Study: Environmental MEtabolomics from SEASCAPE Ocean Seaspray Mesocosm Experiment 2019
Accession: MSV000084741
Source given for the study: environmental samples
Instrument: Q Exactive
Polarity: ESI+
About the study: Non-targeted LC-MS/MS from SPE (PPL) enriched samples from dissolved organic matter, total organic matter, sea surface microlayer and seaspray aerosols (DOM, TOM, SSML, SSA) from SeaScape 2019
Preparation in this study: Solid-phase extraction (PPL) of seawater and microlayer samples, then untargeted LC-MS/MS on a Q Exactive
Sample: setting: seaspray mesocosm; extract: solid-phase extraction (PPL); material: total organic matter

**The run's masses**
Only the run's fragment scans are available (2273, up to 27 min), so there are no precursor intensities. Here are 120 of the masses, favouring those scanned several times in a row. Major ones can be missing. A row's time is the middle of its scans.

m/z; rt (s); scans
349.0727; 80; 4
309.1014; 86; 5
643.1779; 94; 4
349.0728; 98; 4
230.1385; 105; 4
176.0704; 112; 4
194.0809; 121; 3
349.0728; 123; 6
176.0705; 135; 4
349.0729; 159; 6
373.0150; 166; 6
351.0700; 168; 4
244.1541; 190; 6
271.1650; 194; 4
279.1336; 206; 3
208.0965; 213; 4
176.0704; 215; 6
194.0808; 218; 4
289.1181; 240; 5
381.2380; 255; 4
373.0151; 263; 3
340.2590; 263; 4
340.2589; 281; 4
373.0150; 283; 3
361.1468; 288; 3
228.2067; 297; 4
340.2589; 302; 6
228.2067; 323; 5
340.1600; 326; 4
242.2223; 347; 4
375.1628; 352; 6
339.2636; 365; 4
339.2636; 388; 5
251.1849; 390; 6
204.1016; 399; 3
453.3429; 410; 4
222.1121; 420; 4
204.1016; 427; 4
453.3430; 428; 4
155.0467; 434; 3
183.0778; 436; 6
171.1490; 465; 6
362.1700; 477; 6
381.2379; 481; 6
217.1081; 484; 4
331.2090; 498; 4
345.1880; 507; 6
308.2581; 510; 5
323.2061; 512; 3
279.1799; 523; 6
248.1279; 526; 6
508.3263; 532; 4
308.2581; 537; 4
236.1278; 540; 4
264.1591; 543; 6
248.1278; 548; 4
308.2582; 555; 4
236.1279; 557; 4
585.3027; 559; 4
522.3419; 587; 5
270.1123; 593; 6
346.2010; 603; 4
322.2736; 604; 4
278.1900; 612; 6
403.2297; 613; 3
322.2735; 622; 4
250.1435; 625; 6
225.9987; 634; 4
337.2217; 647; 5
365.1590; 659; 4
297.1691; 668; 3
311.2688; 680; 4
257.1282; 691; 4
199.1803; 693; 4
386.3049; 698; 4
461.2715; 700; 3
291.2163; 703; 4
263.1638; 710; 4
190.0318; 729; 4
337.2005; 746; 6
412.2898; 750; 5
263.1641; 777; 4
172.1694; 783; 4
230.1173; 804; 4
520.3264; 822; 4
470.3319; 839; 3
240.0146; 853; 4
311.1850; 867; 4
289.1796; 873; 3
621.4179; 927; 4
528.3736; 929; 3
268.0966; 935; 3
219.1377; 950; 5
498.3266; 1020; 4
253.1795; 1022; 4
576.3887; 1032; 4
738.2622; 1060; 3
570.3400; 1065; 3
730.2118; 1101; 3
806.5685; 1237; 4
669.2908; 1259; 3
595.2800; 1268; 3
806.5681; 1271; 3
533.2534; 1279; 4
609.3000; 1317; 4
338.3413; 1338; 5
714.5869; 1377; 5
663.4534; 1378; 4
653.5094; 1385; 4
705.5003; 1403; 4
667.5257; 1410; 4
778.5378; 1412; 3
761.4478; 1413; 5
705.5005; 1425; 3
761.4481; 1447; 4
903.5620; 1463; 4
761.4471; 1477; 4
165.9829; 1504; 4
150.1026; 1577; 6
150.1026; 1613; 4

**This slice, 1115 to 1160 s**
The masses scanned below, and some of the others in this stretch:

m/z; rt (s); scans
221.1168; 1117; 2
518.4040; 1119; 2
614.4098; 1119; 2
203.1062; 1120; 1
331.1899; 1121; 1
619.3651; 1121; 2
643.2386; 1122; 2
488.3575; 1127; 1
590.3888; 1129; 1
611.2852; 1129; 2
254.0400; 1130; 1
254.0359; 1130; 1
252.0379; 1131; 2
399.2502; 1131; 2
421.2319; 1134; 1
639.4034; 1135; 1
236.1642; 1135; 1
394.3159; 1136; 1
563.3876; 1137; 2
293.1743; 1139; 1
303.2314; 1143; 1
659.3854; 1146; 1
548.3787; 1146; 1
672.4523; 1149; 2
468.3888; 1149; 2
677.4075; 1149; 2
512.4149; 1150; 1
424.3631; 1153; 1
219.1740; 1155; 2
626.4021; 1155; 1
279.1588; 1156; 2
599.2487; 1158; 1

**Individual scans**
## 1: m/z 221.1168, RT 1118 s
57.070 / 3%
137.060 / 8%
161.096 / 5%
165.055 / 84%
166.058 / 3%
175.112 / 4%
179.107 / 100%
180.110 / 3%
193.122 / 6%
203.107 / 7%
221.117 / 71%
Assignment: Ion formula C13H17O3+; adduct and structure open.
Fragment ions: m/z 137.060 C8H9O2+ loss of C5H8O | m/z 161.096 C11H13O+ loss of C2H4O2 | m/z 165.055 C9H9O3+ loss of C4H8 | m/z 175.112 C12H15O+ loss of CH2O2 | m/z 179.107 C11H15O2+ loss of C2H2O | m/z 193.122 C12H17O2+ loss of CO | m/z 203.107 C13H15O2+ loss of H2O | m/z 221.117 precursor

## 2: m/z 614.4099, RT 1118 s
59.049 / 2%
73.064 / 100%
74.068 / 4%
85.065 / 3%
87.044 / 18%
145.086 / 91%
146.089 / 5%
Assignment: Ion C29H60NO12+, likely [M+NH4]+ of C29H56O12; structure open.
Fragment ions: m/z 73.064 C4H9O+ | m/z 87.044 C4H7O2+ | m/z 145.086 C7H13O3+

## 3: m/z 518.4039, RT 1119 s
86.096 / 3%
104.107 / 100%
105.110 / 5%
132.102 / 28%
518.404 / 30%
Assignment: [M+H]+ of C28H55NO7; a weak lead is LDGCC 18:0, CCCCCCCCCCCCCCCCCC(=O)OCC(O)COC(OCC[N+](C)(C)C)C(=O)[O-] or something close to it.
Fragment ions: m/z 104.107 C5H14NO+ | m/z 132.102 C6H14NO2+ | m/z 518.404 precursor

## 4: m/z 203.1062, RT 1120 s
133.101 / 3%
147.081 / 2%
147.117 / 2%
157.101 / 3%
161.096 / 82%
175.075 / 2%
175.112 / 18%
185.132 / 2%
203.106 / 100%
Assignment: Ion formula C13H15O2+; adduct and structure open.
Fragment ions: m/z 161.096 C11H13O+ loss of C2H2O | m/z 175.112 C12H15O+ loss of CO | m/z 203.106 precursor

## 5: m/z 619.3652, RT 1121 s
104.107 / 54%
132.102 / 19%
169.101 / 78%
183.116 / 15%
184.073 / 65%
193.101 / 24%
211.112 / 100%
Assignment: Comes out with scan 2, and together they fit one molecule, C29H56O12, as [M+NH4]+ there and [M+Na]+ here. Without that clue: Low-mass fragments fit 169.101 C13H13+, 132.102 C6H14NO2+, 104.107 C5H14NO+. Possible markers: 104.107 (choline).

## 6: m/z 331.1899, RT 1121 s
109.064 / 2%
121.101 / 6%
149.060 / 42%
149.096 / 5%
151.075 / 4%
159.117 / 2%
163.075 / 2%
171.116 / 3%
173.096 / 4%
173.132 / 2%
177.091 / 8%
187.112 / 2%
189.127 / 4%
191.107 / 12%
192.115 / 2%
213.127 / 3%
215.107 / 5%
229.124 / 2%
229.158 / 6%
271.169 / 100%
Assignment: Ion formula C20H27O4+; adduct and structure open.
Fragment ions: m/z 121.101 C9H13+ | m/z 149.060 C9H9O2+ | m/z 149.096 C10H13O+ | m/z 177.091 C11H13O2+ | m/z 191.107 C12H15O2+ | m/z 215.107 C14H15O2+ | m/z 229.158 C16H21O+ | m/z 271.169 C18H23O2+ loss of C2H4O2

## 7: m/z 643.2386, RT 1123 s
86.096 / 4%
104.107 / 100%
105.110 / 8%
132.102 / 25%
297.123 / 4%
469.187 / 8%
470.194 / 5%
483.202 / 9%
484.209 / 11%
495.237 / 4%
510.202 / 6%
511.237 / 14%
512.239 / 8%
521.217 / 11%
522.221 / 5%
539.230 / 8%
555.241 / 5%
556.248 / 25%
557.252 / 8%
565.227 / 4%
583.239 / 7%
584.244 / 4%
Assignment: Ion C34H35N4O9+, likely [M+H]+ of C34H34N4O9; structure open. A better scan would help confirm this.
Fragment ions: m/z 104.107 C5H14NO+ | m/z 132.102 C6H14NO2+ | m/z 297.123 C17H17N2O3+ | m/z 469.187 C27H25N4O4+ | m/z 510.202 C30H28N3O5+

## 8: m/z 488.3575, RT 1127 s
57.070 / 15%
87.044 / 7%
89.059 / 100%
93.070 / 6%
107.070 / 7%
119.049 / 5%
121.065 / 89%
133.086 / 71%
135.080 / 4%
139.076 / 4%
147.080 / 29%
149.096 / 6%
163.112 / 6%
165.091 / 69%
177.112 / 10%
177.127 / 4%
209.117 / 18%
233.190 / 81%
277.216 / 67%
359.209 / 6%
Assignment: Likely CC(C)(C)CC(C)(C)c1ccc(OCCOCCOCCOCCOCCOCCO)cc1 (C26H46O7, [M+NH4]+). Class: Benzene and substituted derivatives.
Possible structures for C26H46O7 [M+NH4]+ (probability): CC(C)(C)CC(C)(C)c1ccc(OCCOCCOCCOCCOCCOCCO)cc1: 0.76 | none of these: 0.24
Fragment ions: m/z 57.070 C4H9+ (piece *C(C)(C)C) | m/z 87.044 C4H7O2+ | m/z 93.070 C7H9+ | m/z 107.070 C4H11O3+ (piece *OCCOCCO) | m/z 119.049 C8H7O+ | m/z 121.065 C8H9O+ | m/z 135.080 C9H11O+ | m/z 147.080 C10H11O+ | m/z 149.096 C10H13O+ | m/z 163.112 C11H15O+ | m/z 165.091 C10H13O2+ | m/z 209.117 C12H17O3+ | m/z 233.190 C16H25O+ (piece *CCOc1ccc(C(C)(C)CC(C)(C)C)cc1)

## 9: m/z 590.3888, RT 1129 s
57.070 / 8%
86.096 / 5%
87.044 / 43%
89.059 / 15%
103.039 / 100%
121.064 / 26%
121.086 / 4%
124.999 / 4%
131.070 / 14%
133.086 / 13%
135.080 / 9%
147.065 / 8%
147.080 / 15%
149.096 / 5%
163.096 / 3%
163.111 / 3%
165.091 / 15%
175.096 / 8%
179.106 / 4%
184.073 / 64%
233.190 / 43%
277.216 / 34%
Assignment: Low-mass fragments fit 147.065 C6H11O4+, 135.080 C9H11O+, 133.086 C6H13O3+, 131.070 C6H11O3+, 121.064 C8H9O+, 103.039 C4H7O3+, 89.059 C4H9O2+, 87.044 C4H7O2+, 86.096 C5H12N+, 57.070 C4H9+. Possible markers: 89.059 (polyethylene glycol unit).

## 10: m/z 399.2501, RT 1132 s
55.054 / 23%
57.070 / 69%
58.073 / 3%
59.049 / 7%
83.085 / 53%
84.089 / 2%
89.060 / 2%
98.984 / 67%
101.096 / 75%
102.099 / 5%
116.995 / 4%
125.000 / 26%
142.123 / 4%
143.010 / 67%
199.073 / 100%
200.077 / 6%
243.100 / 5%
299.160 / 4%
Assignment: Putatively Tri(butoxyethyl)phosphate (C18H39O7P, [M+H]+): CCCCOCCOP(=O)(OCCOCCCC)OCCOCCCC. Compound class: Organic phosphoric acids and derivatives.
Fragment ions: m/z 55.054 C4H7+ | m/z 57.070 C4H9+ | m/z 59.049 C3H7O+ | m/z 83.085 C6H11+ | m/z 89.060 C4H9O2+ | m/z 98.984 H4O4P+ | m/z 101.096 C6H13O+ | m/z 125.000 C2H6O4P+ | m/z 143.010 C2H8O5P+ | m/z 199.073 C6H16O5P+ | m/z 243.100 C8H20O6P+

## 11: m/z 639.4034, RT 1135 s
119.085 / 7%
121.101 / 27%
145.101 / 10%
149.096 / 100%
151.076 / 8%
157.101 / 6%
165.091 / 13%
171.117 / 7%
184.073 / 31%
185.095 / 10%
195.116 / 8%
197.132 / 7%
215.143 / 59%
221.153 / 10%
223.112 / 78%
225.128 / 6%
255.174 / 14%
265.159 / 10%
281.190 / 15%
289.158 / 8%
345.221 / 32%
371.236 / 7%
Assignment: Candidate ion formulas, none certain: C42H55O5+, score 0.80. The first would be C42H54O5 as [M+H]+. Assuming C42H55O5+: peaks explained: 371.236 C27H31O+, 345.221 C25H29O+, 289.158 C21H21O+, 281.190 C20H25O+, 265.159 C19H21O+, 255.174 C18H23O+, 225.128 C16H17O+, 223.112 C16H15O+, 221.153 C14H21O2+, 215.143 C15H19O+, 197.132 C15H17+, 195.116 C15H15+, 185.095 C13H13O+, 171.117 C13H15+, 165.091 C10H13O2+, 157.101 C12H13+, 151.076 C9H11O2+, 149.096 C10H13O+, 145.101 C11H13+, 121.101 C9H13+, 119.085 C9H11+.

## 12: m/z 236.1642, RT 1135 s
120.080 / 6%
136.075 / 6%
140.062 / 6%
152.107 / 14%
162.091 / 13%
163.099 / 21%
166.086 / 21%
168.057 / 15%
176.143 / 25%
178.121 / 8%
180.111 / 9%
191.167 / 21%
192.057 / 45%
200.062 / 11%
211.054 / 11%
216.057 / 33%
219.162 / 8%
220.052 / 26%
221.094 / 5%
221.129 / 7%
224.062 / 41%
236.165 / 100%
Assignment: Ion formula C14H22NO2+; adduct and structure open. A better scan would help confirm this.

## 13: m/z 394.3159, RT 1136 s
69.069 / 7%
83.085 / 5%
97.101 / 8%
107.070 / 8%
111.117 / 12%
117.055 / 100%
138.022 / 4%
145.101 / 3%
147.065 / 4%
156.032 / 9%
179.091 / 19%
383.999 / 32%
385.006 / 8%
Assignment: Ion C20H44NO6+, likely [M+NH4]+ of C20H40O6; structure open.
Fragment ions: m/z 69.069 C5H9+ | m/z 83.085 C6H11+ | m/z 97.101 C7H13+ | m/z 107.070 C4H11O3+ | m/z 111.117 C8H15+ | m/z 117.055 C5H9O3+ | m/z 179.091 C7H15O5+

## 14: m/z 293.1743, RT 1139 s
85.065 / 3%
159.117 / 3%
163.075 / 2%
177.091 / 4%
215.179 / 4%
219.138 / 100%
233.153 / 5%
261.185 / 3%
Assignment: Ion C17H25O4+, likely [M+H]+ of C17H24O4; structure open.
Fragment ions: m/z 215.179 C16H23+ loss of CH2O4 | m/z 219.138 C14H19O2+ loss of C3H6O2 | m/z 233.153 C15H21O2+ loss of C2H4O2

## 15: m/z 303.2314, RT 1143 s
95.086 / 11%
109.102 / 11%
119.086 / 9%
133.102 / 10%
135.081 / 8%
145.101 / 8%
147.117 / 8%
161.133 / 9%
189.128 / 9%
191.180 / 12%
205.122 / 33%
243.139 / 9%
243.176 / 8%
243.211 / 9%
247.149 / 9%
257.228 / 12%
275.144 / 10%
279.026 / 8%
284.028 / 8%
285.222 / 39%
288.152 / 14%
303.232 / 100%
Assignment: Ion formula C20H31O2+; adduct and structure open.
Fragment ions: m/z 95.086 C7H11+ | m/z 109.102 C8H13+ | m/z 119.086 C9H11+ | m/z 133.102 C10H13+ | m/z 135.081 C9H11O+ | m/z 145.101 C11H13+ | m/z 147.117 C11H15+ | m/z 161.133 C12H17+ | m/z 191.180 C14H23+ | m/z 205.122 C13H17O2+ loss of C7H14 | m/z 243.211 C18H27+ loss of C2H4O2 | m/z 285.222 C20H29O+ loss of H2O | m/z 303.232 precursor

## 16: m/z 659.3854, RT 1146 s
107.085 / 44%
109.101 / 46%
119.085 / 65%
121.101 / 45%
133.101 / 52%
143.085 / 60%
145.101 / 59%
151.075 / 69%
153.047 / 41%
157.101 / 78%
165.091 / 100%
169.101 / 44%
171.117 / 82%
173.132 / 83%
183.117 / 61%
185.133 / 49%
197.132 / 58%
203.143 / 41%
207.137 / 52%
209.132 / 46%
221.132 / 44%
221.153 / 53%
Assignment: Low-mass fragments fit 173.132 C13H17+, 171.117 C13H15+, 169.101 C13H13+, 165.091 C10H13O2+, 157.101 C12H13+, 145.101 C11H13+, 143.085 C11H11+, 133.101 C10H13+, 121.101 C9H13+, 119.085 C9H11+, 109.101 C8H13+, 107.085 C8H11+. Candidate ion formulas, none certain: C41H56O5P+, score 0.19; C31H55N4O11+, score 0.15; C30H59O15+, score 0.11.

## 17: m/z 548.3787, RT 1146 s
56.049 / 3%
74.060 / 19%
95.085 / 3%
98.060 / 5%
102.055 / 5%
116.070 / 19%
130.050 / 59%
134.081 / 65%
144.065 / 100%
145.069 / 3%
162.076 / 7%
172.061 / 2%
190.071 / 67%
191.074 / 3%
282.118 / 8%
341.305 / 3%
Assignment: Ion formula probably C28H54NO9+.
Fragment ions: m/z 74.060 C3H8NO+ | m/z 98.060 C5H8NO+ | m/z 102.055 C4H8NO2+ | m/z 116.070 C5H10NO2+ | m/z 130.050 C5H8NO3+ | m/z 134.081 C5H12NO3+ | m/z 144.065 C6H10NO3+ | m/z 162.076 C6H12NO4+ | m/z 190.071 C7H12NO5+ | m/z 282.118 C10H20NO8+

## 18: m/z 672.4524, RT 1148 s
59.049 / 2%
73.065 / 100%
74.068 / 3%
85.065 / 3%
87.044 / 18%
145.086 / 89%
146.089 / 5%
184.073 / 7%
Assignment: Ion C32H66NO13+, likely [M+NH4]+ of C32H62O13; structure open.
Fragment ions: m/z 73.065 C4H9O+ | m/z 87.044 C4H7O2+ | m/z 145.086 C7H13O3+

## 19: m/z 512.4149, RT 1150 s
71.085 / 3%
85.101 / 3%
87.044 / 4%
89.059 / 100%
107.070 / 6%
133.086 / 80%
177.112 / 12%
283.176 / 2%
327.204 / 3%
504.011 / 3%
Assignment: [M+NH4]+ of C26H54O8; a weak lead is Dodecylheptaglycol, CCCCCCCCCCCCOCCOCCOCCOCCOCCOCCOCCO or something close to it.
Fragment ions: m/z 89.059 C4H9O2+ | m/z 107.070 C4H11O3+ | m/z 133.086 C6H13O3+ | m/z 177.112 C8H17O4+

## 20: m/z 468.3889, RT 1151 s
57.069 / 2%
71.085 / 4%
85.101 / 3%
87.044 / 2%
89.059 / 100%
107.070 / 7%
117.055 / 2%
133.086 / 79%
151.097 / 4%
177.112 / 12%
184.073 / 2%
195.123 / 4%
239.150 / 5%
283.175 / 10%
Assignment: Ion C24H54NO7+, likely [M+NH4]+ of C24H50O7; structure open.
Possible structures for C24H50O7 [M+NH4]+ (probability): Hexaethylene glycol monododecyl ether, CCCCCCCCCCCCOCCOCCOCCOCCOCCOCCO: 0.38 | CCCCCCCCCCC(C)OCCOCCOCCOCCOCCOCCO (in silico): 0.05 | none of these: 0.57
Fragment ions: m/z 107.070 C4H11O3+ | m/z 195.123 C8H19O5+ | m/z 239.150 C10H23O6+ | m/z 283.175 C12H27O7+

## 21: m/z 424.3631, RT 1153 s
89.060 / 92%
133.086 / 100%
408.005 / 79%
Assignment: Likely Laureth-5, CCCCCCCCCCCCOCCOCCOCCOCCOCCO or a close isomer (C22H46O6, [M+NH4]+).
Possible structures for C22H46O6 [M+NH4]+ (probability): Laureth-5, CCCCCCCCCCCCOCCOCCOCCOCCOCCO: 0.29 | CCCCCCCOCCOCCOCCOCCOCCOCCCCC: 0.03 | none of these: 0.68

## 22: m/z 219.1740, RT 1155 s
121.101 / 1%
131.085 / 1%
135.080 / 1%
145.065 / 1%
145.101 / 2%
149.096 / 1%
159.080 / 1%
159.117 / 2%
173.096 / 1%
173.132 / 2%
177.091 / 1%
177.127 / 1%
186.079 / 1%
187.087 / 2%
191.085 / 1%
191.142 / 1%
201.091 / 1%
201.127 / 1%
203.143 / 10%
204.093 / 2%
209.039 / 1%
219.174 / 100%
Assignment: Ion formula C15H23O+; adduct and structure open.
Fragment ions: m/z 121.101 C9H13+ loss of C6H10O | m/z 131.085 C10H11+ loss of C5H12O | m/z 135.080 C9H11O+ loss of C6H12 | m/z 145.101 C11H13+ loss of C4H10O | m/z 149.096 C10H13O+ loss of C5H10 | m/z 159.117 C12H15+ loss of C3H8O | m/z 173.132 C13H17+ loss of C2H6O | m/z 177.127 C12H17O+ loss of C3H6 | m/z 191.142 C13H19O+ loss of C2H4 | m/z 203.143 C14H19O+ loss of CH4 | m/z 219.174 precursor

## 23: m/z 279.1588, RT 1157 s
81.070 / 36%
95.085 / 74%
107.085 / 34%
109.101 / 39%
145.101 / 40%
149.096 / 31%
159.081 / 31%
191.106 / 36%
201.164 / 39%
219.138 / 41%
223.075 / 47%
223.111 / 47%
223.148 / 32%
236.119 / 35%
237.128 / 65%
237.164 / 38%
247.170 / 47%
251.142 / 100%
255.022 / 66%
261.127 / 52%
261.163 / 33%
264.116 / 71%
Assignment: Ion formula probably C16H23O4+.

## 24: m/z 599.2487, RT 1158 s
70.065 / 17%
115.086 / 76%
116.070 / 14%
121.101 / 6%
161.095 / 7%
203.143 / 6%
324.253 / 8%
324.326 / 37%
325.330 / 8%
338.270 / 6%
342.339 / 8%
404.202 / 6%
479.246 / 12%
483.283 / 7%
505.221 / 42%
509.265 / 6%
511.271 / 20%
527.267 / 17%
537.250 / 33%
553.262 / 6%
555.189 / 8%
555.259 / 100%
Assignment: Ion C33H35N4O7+, likely [M+H]+ of C33H34N4O7; structure open. Class: Tetrapyrroles and derivatives. A better scan would help confirm this.
Fragment ions: m/z 70.065 C4H8N+ | m/z 115.086 C5H11N2O+ | m/z 116.070 C5H10NO2+ | m/z 121.101 C9H13+ | m/z 203.143 C14H19O+ | m/z 404.202 C29H26NO+ | m/z 479.246 C32H33NO3+• | m/z 511.271 C31H35N4O3+ loss of C2O4 | m/z 537.250 C32H33N4O4+ loss of CH2O3 | m/z 555.189 C30H27N4O7+ loss of C3H8 | m/z 555.259 C32H35N4O5+ loss of CO2

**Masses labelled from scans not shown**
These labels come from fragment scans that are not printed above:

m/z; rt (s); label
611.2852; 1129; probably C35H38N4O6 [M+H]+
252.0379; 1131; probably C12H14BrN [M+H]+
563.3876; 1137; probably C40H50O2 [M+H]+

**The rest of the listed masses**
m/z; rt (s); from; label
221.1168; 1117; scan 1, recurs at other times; C13H17O3+ (perhaps background, or a peak's tail)
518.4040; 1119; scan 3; tentatively LDGCC 18:0 or an isomer, C28H55NO7 [M+H]+
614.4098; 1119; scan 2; probably C29H56O12 [M+NH4]+
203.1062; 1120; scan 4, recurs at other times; C13H15O2+ (perhaps background, or a peak's tail)
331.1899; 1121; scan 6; C20H27O4+
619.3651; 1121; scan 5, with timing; probably [M+Na]+ of the molecule that gives 614.4098 (C29H56O12)
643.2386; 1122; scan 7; probably C34H34N4O9 [M+H]+
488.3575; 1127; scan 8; likely CC(C)(C)CC(C)(C)c1ccc(OCCOCCOCCOCCOCCOCCO)cc1, C26H46O7 [M+NH4]+, usually a lab contaminant
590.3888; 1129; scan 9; unlabelled
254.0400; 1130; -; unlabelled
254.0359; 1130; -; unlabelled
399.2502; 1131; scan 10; putatively Tri(butoxyethyl)phosphate, C18H39O7P [M+H]+, usually a lab contaminant
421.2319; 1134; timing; probably [M+Na]+ of the molecule that gives 399.2502 (putatively Tri(butoxyethyl)phosphate), usually a lab contaminant
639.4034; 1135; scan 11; unlabelled
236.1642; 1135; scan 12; probably C14H22NO2+
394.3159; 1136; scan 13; probably C20H40O6 [M+NH4]+
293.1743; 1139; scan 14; probably C17H24O4 [M+H]+
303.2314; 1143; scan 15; C20H31O2+
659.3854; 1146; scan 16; unlabelled
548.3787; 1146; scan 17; tentatively C28H54NO9+
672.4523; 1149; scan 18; probably C32H62O13 [M+NH4]+
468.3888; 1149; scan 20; probably C24H50O7 [M+NH4]+
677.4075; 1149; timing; probably [M+Na]+ of the molecule that gives 672.4523 (C32H62O13)
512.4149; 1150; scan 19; tentatively Dodecylheptaglycol or an isomer, C26H54O8 [M+NH4]+, usually a lab contaminant
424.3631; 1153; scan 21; likely Laureth-5 or an isomer, C22H46O6 [M+NH4]+, usually a lab contaminant
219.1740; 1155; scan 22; C15H23O+
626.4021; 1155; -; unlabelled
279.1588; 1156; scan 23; tentatively C16H23O4+
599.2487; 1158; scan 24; probably C33H34N4O7 [M+H]+

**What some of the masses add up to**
- At 1119 s, 2 masses probably come from one molecule, C29H56O12: 614.4098 [M+NH4]+ and 619.3651 [M+Na]+.
- At 1131 s, 2 masses probably come from one molecule, putatively Tri(butoxyethyl)phosphate (C18H39O7P), usually a lab contaminant: 399.2502 [M+H]+ and 421.2319 [M+Na]+.
- At 1149 s, 2 masses probably come from one molecule, C32H62O13: 672.4523 [M+NH4]+ and 677.4075 [M+Na]+.